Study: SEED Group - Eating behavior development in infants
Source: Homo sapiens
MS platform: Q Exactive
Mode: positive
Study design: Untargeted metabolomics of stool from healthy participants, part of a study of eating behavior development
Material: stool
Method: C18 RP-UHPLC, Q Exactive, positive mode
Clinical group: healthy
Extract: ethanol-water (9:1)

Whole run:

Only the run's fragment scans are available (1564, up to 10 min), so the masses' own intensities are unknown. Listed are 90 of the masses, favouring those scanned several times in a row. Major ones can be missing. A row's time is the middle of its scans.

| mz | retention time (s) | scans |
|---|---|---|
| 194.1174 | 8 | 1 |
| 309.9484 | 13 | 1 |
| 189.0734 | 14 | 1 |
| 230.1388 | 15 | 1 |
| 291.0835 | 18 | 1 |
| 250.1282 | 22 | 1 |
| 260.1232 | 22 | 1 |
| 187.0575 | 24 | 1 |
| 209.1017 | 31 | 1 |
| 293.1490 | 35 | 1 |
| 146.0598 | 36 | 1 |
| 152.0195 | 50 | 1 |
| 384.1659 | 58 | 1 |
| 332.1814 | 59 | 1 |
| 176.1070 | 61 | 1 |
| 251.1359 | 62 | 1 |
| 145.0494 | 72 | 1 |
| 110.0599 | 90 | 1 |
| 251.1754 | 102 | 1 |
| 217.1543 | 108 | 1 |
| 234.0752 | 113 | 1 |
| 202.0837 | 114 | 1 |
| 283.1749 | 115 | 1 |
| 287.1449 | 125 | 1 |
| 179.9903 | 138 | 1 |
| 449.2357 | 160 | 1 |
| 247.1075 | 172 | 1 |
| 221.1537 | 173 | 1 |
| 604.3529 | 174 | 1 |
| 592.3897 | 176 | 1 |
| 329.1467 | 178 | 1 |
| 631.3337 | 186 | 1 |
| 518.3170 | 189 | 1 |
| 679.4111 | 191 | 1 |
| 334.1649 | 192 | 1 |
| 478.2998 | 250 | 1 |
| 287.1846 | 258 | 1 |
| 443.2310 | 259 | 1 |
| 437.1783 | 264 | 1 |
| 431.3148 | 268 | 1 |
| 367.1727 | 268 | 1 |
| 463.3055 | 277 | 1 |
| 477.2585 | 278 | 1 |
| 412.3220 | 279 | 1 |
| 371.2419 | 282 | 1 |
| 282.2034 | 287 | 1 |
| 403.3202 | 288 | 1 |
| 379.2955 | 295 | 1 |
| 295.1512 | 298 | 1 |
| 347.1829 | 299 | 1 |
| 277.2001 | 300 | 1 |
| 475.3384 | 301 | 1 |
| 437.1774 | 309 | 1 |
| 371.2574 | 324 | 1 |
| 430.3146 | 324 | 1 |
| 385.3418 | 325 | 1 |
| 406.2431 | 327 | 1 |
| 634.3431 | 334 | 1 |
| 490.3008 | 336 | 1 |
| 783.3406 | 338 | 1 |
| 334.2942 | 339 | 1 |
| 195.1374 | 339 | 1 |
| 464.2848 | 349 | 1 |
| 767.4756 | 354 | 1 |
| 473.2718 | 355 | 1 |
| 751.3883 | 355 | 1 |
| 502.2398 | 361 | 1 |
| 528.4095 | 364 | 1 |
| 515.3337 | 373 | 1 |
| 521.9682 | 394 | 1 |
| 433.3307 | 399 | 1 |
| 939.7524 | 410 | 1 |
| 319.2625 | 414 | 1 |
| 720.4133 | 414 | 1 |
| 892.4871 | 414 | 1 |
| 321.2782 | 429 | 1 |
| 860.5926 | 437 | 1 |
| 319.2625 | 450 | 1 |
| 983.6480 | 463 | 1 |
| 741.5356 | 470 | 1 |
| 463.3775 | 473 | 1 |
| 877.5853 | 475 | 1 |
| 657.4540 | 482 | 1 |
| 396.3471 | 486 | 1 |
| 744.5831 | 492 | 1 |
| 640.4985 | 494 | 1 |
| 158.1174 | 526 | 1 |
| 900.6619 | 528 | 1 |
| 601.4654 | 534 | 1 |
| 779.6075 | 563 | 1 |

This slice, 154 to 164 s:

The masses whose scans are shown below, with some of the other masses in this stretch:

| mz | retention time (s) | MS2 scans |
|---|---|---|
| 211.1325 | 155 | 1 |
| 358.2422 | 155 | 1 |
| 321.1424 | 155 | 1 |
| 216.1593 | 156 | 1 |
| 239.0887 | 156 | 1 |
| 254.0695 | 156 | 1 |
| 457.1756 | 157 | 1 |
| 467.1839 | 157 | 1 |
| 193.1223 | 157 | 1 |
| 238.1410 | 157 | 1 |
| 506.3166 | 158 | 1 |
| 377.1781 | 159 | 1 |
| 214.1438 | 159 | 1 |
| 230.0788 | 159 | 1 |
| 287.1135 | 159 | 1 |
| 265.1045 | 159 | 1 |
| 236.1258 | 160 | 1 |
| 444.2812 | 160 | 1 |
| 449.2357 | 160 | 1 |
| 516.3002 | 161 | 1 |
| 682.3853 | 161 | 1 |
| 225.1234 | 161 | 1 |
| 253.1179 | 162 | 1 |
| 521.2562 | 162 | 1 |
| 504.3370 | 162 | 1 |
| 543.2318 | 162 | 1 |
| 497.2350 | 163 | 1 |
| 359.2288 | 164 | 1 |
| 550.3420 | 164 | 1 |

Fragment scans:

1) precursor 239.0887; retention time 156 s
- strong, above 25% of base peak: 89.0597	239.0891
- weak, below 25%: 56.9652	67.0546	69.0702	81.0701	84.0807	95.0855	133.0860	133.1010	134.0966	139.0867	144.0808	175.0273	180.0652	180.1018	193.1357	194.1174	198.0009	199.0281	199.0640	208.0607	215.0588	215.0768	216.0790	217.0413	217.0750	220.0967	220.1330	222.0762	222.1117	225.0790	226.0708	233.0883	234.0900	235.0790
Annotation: Ion formula probably C10H16NaO5+. The call may need more than this one scan.

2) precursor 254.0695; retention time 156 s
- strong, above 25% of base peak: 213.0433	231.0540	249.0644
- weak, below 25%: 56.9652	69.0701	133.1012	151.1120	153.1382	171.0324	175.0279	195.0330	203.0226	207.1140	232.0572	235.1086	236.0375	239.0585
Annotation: Likely metal adduct ion.

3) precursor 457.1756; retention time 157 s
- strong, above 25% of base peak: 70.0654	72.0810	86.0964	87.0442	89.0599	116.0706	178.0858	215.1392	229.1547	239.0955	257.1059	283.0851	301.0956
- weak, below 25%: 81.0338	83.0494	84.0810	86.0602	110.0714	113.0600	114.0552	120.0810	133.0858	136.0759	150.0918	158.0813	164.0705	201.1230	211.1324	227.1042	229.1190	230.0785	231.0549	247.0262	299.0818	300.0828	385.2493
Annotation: Ion formula probably C19H29N4O7S+. This ion alone may not settle the call.
Fragment ions: 301.0956: C11H17N4O4S+ (loss of C8H12O3) | 300.0828: C11H14N3O7+ (loss of C8H15NS) | 229.1547: C11H21N2O3+ | 229.1190: C10H17N2O4+ | 227.1042: C13H13N3O+• | 215.1392: C10H19N2O3+ | 211.1324: C12H19O3+ | 201.1230: C9H17N2O3+ | 178.0858: C10H12NO2+ | 164.0705: C9H10NO2+ | 158.0813: C7H12NO3+ | 150.0918: C9H12NO+ | 136.0759: C8H10NO+ | 120.0810: C8H10N+ | 116.0706: C5H10NO2+ | 114.0552: C5H8NO2+ | 113.0600: C6H9O2+ | 110.0714: C5H8N3+ | 89.0599: C4H9O2+ | 87.0442: C4H7O2+ | 86.0964: C5H12N+ | 86.0602: C4H8NO+ | 84.0810: C5H10N+ | 83.0494: C5H7O+ | 81.0338: C5H5O+ | 72.0810: C4H10N+ | 70.0654: C4H8N+

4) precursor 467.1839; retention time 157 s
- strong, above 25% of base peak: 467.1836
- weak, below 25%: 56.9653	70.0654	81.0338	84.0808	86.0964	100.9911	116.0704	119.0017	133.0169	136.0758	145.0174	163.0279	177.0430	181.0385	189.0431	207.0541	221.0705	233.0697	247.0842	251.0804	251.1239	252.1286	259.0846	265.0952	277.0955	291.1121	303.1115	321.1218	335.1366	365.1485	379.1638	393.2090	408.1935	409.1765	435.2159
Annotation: Fragments with one fitting formula: 136.0758 C8H10NO+, 116.0704 C5H10NO2+, 86.0964 C5H12N+, 84.0808 C5H10N+, 81.0338 C5H5O+, 70.0654 C4H8N+.

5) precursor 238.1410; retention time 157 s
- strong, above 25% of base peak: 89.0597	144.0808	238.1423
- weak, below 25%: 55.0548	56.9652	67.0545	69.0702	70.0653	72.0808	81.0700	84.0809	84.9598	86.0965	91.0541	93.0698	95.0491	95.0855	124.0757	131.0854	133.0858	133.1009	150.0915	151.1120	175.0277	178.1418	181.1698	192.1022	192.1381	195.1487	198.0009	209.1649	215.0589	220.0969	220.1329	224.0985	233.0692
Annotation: Ion formula probably C11H21NNaO3+. A better scan would help confirm this.

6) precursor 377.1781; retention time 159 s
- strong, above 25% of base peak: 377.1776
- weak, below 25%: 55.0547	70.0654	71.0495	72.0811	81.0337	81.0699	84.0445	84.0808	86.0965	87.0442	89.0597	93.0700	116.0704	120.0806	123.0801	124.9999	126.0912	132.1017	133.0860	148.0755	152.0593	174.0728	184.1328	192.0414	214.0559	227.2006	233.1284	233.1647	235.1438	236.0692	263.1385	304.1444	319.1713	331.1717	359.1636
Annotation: Losses from the precursor: CH2O2 to 331.1717. Fragments with one fitting formula: 120.0806 C8H10N+, 116.0704 C5H10NO2+, 93.0700 C7H9+, 89.0597 C4H9O2+, 87.0442 C4H7O2+, 86.0965 C5H12N+, 84.0808 C5H10N+, 84.0445 C4H6NO+, 81.0699 C6H9+, 81.0337 C5H5O+, 72.0811 C4H10N+, 71.0495 C4H7O+, 70.0654 C4H8N+, 55.0547 C4H7+. Commonly read as 120.0806 (phenylalanine immonium), 89.0597 (polyethylene glycol unit), 86.0965 (leucine or isoleucine immonium), though other structures fit.

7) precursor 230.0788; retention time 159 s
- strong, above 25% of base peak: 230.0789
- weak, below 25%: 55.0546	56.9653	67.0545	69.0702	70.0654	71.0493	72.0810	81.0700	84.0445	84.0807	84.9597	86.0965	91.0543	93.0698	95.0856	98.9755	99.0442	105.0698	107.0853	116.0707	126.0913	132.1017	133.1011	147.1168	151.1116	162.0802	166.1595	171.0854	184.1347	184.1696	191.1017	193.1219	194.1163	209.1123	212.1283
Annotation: Ion formula probably C11H13NNaO3+. A better scan would help confirm this.

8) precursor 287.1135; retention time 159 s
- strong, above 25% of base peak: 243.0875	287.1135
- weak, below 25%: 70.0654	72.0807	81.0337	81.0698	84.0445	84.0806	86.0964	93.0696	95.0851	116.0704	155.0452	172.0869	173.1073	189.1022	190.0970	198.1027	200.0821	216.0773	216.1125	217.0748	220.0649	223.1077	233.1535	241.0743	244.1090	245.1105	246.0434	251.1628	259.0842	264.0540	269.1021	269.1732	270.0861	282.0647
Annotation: [M+H]+ of C14H14N4O3; best candidate, uncertain: 10-(2-hydroxyethyl)-7,8-dimethylbenzo[g]pteridine-2,4-dione, Cc1cc2nc3c(=O)[nH]c(=O)nc-3n(CCO)c2cc1C. Class: Pteridines and derivatives.
Ranked candidates for C14H14N4O3 [M+H]+: 0.63 10-(2-hydroxyethyl)-7,8-dimethylbenzo[g]pteridine-2,4-dione, Cc1cc2nc3c(=O)[nH]c(=O)nc-3n(CCO)c2cc1C | 0.37 not listed
Fragment ions: 287.1135: C14H15N4O3+ (precursor) | 270.0861: C14H12N3O3+ (loss of NH3) | 269.1021: C14H13N4O2+ (loss of H2O) | 244.1090: C13H14N3O2+ (loss of HNCO) | 243.0875: C12H11N4O2+ (loss of C2H4O) | 216.1125: C12H14N3O+ (loss of C2HNO2) | 216.0773: C11H10N3O2+ (loss of C3H5NO) | 200.0821: C11H10N3O+ (loss of C3H5NO2) | 198.1027: C12H12N3+ (loss of C2H3NO3) | 189.1022: C11H13N2O+ (loss of C3H2N2O2) | 173.1073: C11H13N2+ (loss of C3H2N2O3) | 172.0869: C10H10N3+ (loss of C4H5NO3) | 84.0445: C4H6NO+ | 70.0654: C4H8N+

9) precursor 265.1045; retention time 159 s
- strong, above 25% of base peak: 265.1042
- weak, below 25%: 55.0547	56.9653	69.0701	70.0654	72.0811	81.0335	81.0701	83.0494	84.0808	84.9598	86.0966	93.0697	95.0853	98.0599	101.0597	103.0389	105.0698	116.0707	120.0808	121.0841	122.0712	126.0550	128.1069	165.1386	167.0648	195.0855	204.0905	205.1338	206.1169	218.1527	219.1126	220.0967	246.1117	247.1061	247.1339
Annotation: Fragments with one fitting formula: 126.0550 C6H8NO2+, 120.0808 C8H10N+, 116.0707 C5H10NO2+, 105.0698 C8H9+, 103.0389 C4H7O3+, 95.0853 C7H11+, 93.0697 C7H9+, 86.0966 C5H12N+, 84.0808 C5H10N+, 83.0494 C5H7O+, 81.0701 C6H9+, 81.0335 C5H5O+, 72.0811 C4H10N+, 70.0654 C4H8N+, 69.0701 C5H9+, 55.0547 C4H7+. Commonly read as 120.0808 (phenylalanine immonium), 86.0966 (leucine or isoleucine immonium), 70.0654 (proline immonium), though other structures fit.

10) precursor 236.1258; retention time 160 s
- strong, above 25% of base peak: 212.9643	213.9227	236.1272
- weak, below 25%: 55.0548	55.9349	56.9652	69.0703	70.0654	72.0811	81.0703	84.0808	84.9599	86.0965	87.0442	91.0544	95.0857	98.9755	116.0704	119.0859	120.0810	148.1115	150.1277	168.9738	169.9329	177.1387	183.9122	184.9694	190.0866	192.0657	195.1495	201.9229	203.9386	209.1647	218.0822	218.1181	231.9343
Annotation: Ion formula probably C11H19NNaO3+. This ion alone may not settle the call.

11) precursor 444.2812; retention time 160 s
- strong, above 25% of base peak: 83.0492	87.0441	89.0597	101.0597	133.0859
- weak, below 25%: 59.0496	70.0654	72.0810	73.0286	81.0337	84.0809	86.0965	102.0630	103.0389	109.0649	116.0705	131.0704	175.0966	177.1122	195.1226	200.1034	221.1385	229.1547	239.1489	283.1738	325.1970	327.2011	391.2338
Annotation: Likely formula C19H38O10 ([M+NH4]+, ion C19H42NO10+).
Fragment ions: 327.2011: C14H31O8+ (loss of C5H11NO2) | 283.1738: C12H27O7+ (loss of C7H15NO3) | 177.1122: C8H17O4+ | 109.0649: C7H9O+ | 103.0389: C4H7O3+ | 101.0597: C5H9O2+ | 89.0597: C4H9O2+ | 87.0441: C4H7O2+ | 83.0492: C5H7O+ | 73.0286: C3H5O2+

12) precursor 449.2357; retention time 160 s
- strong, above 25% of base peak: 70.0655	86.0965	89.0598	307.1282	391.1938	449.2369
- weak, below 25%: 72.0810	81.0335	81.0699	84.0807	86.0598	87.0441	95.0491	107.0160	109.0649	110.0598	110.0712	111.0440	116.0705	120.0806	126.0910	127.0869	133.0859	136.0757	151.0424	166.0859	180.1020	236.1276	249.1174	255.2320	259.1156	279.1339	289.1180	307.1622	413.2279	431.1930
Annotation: Appears at about the same time as scan 11, and the two masses fit one molecule, C19H38O10, as [M+NH4]+ there and [M+Na]+ here. From this scan alone: Fragments with one fitting formula: 136.0757 C8H10NO+, 120.0806 C8H10N+, 116.0705 C5H10NO2+, 109.0649 C7H9O+, 95.0491 C6H7O+, 89.0598 C4H9O2+, 87.0441 C4H7O2+, 86.0965 C5H12N+, 86.0598 C4H8NO+, 84.0807 C5H10N+, 81.0699 C6H9+, 72.0810 C4H10N+, 70.0655 C4H8N+. Commonly read as 136.0757 (tyrosine immonium), 120.0806 (phenylalanine immonium), 89.0598 (polyethylene glycol unit), though other structures fit.

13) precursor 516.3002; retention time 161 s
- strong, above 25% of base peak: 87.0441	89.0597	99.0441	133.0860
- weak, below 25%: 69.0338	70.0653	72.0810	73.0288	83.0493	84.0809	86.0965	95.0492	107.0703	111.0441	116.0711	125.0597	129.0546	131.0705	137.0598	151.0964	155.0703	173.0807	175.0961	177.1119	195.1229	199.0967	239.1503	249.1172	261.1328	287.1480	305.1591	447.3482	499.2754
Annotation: Ion formula probably C22H46NO12+.
Ranked candidates for C22H42O12 [M+NH4]+: 0.28 OCCOCCOCCOCCOC1COC2C(OCCOCCOCCOCCO)COC12 | 0.06 O=C(CCCCC(=O)OCCOCCOCCOCCO)OCCOCCOCCOCCO | 0.03 OCCOCCOCCOCCOCCOC1COC2C(OCCOCCOCCO)COC12 (in silico) | 0.63 not listed
Fragment ions: 499.2754: C22H43O12+ (loss of NH3) | 261.1328: C12H21O6+ | 195.1229: C8H19O5+ | 177.1119: C8H17O4+ | 175.0961: C8H15O4+ | 173.0807: C8H13O4+ | 155.0703: C8H11O3+ | 151.0964: C6H15O4+ | 137.0598: C8H9O2+ | 131.0705: C6H11O3+ | 129.0546: C6H9O3+ | 125.0597: C7H9O2+ | 111.0441: C6H7O2+ | 107.0703: C4H11O3+ | 99.0441: C5H7O2+ | 89.0597: C4H9O2+ | 87.0441: C4H7O2+ | 83.0493: C5H7O+ | 73.0288: C3H5O2+ | 69.0338: C4H5O+

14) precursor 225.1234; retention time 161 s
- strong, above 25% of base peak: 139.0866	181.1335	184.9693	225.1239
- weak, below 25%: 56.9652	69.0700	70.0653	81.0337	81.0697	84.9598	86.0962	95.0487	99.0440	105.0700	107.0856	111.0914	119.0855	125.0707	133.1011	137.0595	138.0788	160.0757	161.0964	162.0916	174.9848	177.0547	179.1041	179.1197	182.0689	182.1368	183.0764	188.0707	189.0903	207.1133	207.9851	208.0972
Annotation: Likely formula C11H16N2O3 ([M+H]+, ion C11H17N2O3+).
Fragment ions: 225.1239: C11H17N2O3+ (precursor) | 207.1133: C11H15N2O2+ (loss of H2O) | 181.1335: C10H17N2O+ (loss of CO2) | 139.0866: C7H11N2O+ (loss of C4H6O2) | 138.0788: C7H10N2O+• | 125.0707: C6H9N2O+ (loss of C5H8O2) | 119.0855: C9H11+ (loss of C2H6N2O3) | 105.0700: C8H9+ (loss of C3H8N2O3)

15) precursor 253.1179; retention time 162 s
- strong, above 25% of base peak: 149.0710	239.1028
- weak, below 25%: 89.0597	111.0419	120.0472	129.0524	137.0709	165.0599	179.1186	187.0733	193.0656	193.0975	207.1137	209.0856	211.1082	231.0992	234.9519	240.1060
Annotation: Likely formula C12H16N2O4 ([M+H]+, ion C12H17N2O4+).
Fragment ions: 239.1028: C11H15N2O4+ (loss of CH2) | 193.0975: C10H13N2O2+ (loss of C2H4O2) | 149.0710: C8H9N2O+ (loss of C4H8O3) | 89.0597: C4H9O2+ (loss of C8H8N2O2)

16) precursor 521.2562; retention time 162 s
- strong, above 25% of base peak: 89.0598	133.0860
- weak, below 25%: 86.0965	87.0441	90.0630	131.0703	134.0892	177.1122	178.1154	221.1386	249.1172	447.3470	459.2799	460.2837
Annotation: Likely formula C22H42O12 ([M+Na]+, ion C22H42NaO12+). This ion alone may not settle the call.
Fragment ions: 177.1122: C8H17O4+ | 89.0598: C4H9O2+ | 87.0441: C4H7O2+

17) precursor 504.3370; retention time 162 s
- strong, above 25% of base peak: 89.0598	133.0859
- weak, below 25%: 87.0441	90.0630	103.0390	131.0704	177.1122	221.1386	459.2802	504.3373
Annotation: [M+NH4]+ of C22H46O11; best candidate, uncertain: CCOCCOCCOCCOCCOCCOCCOCCOCCOCCOCCO. Class: Organooxygen compounds.
Ranked candidates for C22H46O11 [M+NH4]+: 0.64 CCOCCOCCOCCOCCOCCOCCOCCOCCOCCOCCO | 0.03 OCCOCCOCCOCCOCCCCOCCOCCOCCOCCOCCO | 0.33 not listed
Fragment ions: 504.3373: C22H50NO11+ (precursor) | 459.2802: C20H43O11+ (loss of C2H7N) | 177.1122: C8H17O4+ | 103.0390: C4H7O3+ | 89.0598: C4H9O2+ | 87.0441: C4H7O2+

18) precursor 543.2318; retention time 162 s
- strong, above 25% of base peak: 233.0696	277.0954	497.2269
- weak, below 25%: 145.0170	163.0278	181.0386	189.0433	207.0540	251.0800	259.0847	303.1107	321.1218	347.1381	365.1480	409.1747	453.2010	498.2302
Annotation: Ion formula probably C26H36N2NaO9+. This ion alone may not settle the call.
Fragment ions: 497.2269: C25H34N2NaO7+ (loss of CH2O2) | 365.1480: C19H22N2NaO4+ (loss of C7H14O5) | 321.1218: C17H18N2NaO3+ | 303.1107: C17H16N2NaO2+ | 277.0954: C15H14N2NaO2+ | 259.0847: C15H12N2NaO+

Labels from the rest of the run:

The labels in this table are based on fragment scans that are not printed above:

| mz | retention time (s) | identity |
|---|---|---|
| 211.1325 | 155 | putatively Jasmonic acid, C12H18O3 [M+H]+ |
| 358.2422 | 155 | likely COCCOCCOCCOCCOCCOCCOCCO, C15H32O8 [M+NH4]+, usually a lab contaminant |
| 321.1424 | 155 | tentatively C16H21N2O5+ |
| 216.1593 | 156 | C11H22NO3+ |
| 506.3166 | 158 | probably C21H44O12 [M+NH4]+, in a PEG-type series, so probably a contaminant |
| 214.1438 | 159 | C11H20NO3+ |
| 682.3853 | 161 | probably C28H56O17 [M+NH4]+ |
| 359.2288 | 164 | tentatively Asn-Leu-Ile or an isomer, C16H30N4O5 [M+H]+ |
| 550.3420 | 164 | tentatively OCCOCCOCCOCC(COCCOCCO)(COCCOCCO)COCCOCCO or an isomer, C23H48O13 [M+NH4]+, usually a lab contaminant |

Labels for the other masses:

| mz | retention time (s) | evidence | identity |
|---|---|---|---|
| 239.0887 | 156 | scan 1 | tentatively C10H16NaO5+ |
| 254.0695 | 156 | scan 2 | probably a metal adduct ion |
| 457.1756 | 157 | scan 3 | tentatively C19H29N4O7S+ |
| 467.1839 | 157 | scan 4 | unassigned |
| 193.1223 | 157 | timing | probably [M+H-H2O]+ of the molecule that gives 211.1325 (putatively Jasmonic acid) |
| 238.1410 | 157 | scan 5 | tentatively C11H21NNaO3+ |
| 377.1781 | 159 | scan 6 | unassigned |
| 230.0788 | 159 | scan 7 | tentatively C11H13NNaO3+ |
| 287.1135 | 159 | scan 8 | tentatively 10-(2-hydroxyethyl)-7,8-dimethylbenzo[g]pteridine-2,4-dione, C14H14N4O3 [M+H]+ |
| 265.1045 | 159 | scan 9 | unassigned |
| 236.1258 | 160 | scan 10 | tentatively C11H19NNaO3+ |
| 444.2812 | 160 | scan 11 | probably C19H38O10 [M+NH4]+ |
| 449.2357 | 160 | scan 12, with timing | probably [M+Na]+ of the molecule that gives 444.2812 (C19H38O10) |
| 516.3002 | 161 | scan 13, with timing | probably [M+NH4]+ of the molecule that gives 521.2562 (C22H42O12) |
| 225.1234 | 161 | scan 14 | probably C11H16N2O3 [M+H]+ |
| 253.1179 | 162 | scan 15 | probably C12H16N2O4 [M+H]+ |
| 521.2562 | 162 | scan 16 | probably C22H42O12 [M+Na]+ |
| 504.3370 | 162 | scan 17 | tentatively CCOCCOCCOCCOCCOCCOCCOCCOCCOCCOCCO, C22H46O11 [M+NH4]+, usually a lab contaminant |
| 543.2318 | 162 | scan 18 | tentatively C26H36N2NaO9+ |
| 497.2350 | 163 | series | probably an ethoxylated polymer, one of a series 44.026 Da apart in neutral mass |

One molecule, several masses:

- At 155 s, 2 masses probably come from one molecule, putatively Jasmonic acid (C12H18O3): 211.1325 [M+H]+ and 193.1223 [M+H-H2O]+.
- At 160 s, 2 masses probably come from one molecule, C19H38O10: 444.2812 [M+NH4]+ and 449.2357 [M+Na]+.
- At 162 s, 2 masses probably come from one molecule, C22H42O12: 521.2562 [M+Na]+ and 516.3002 [M+NH4]+.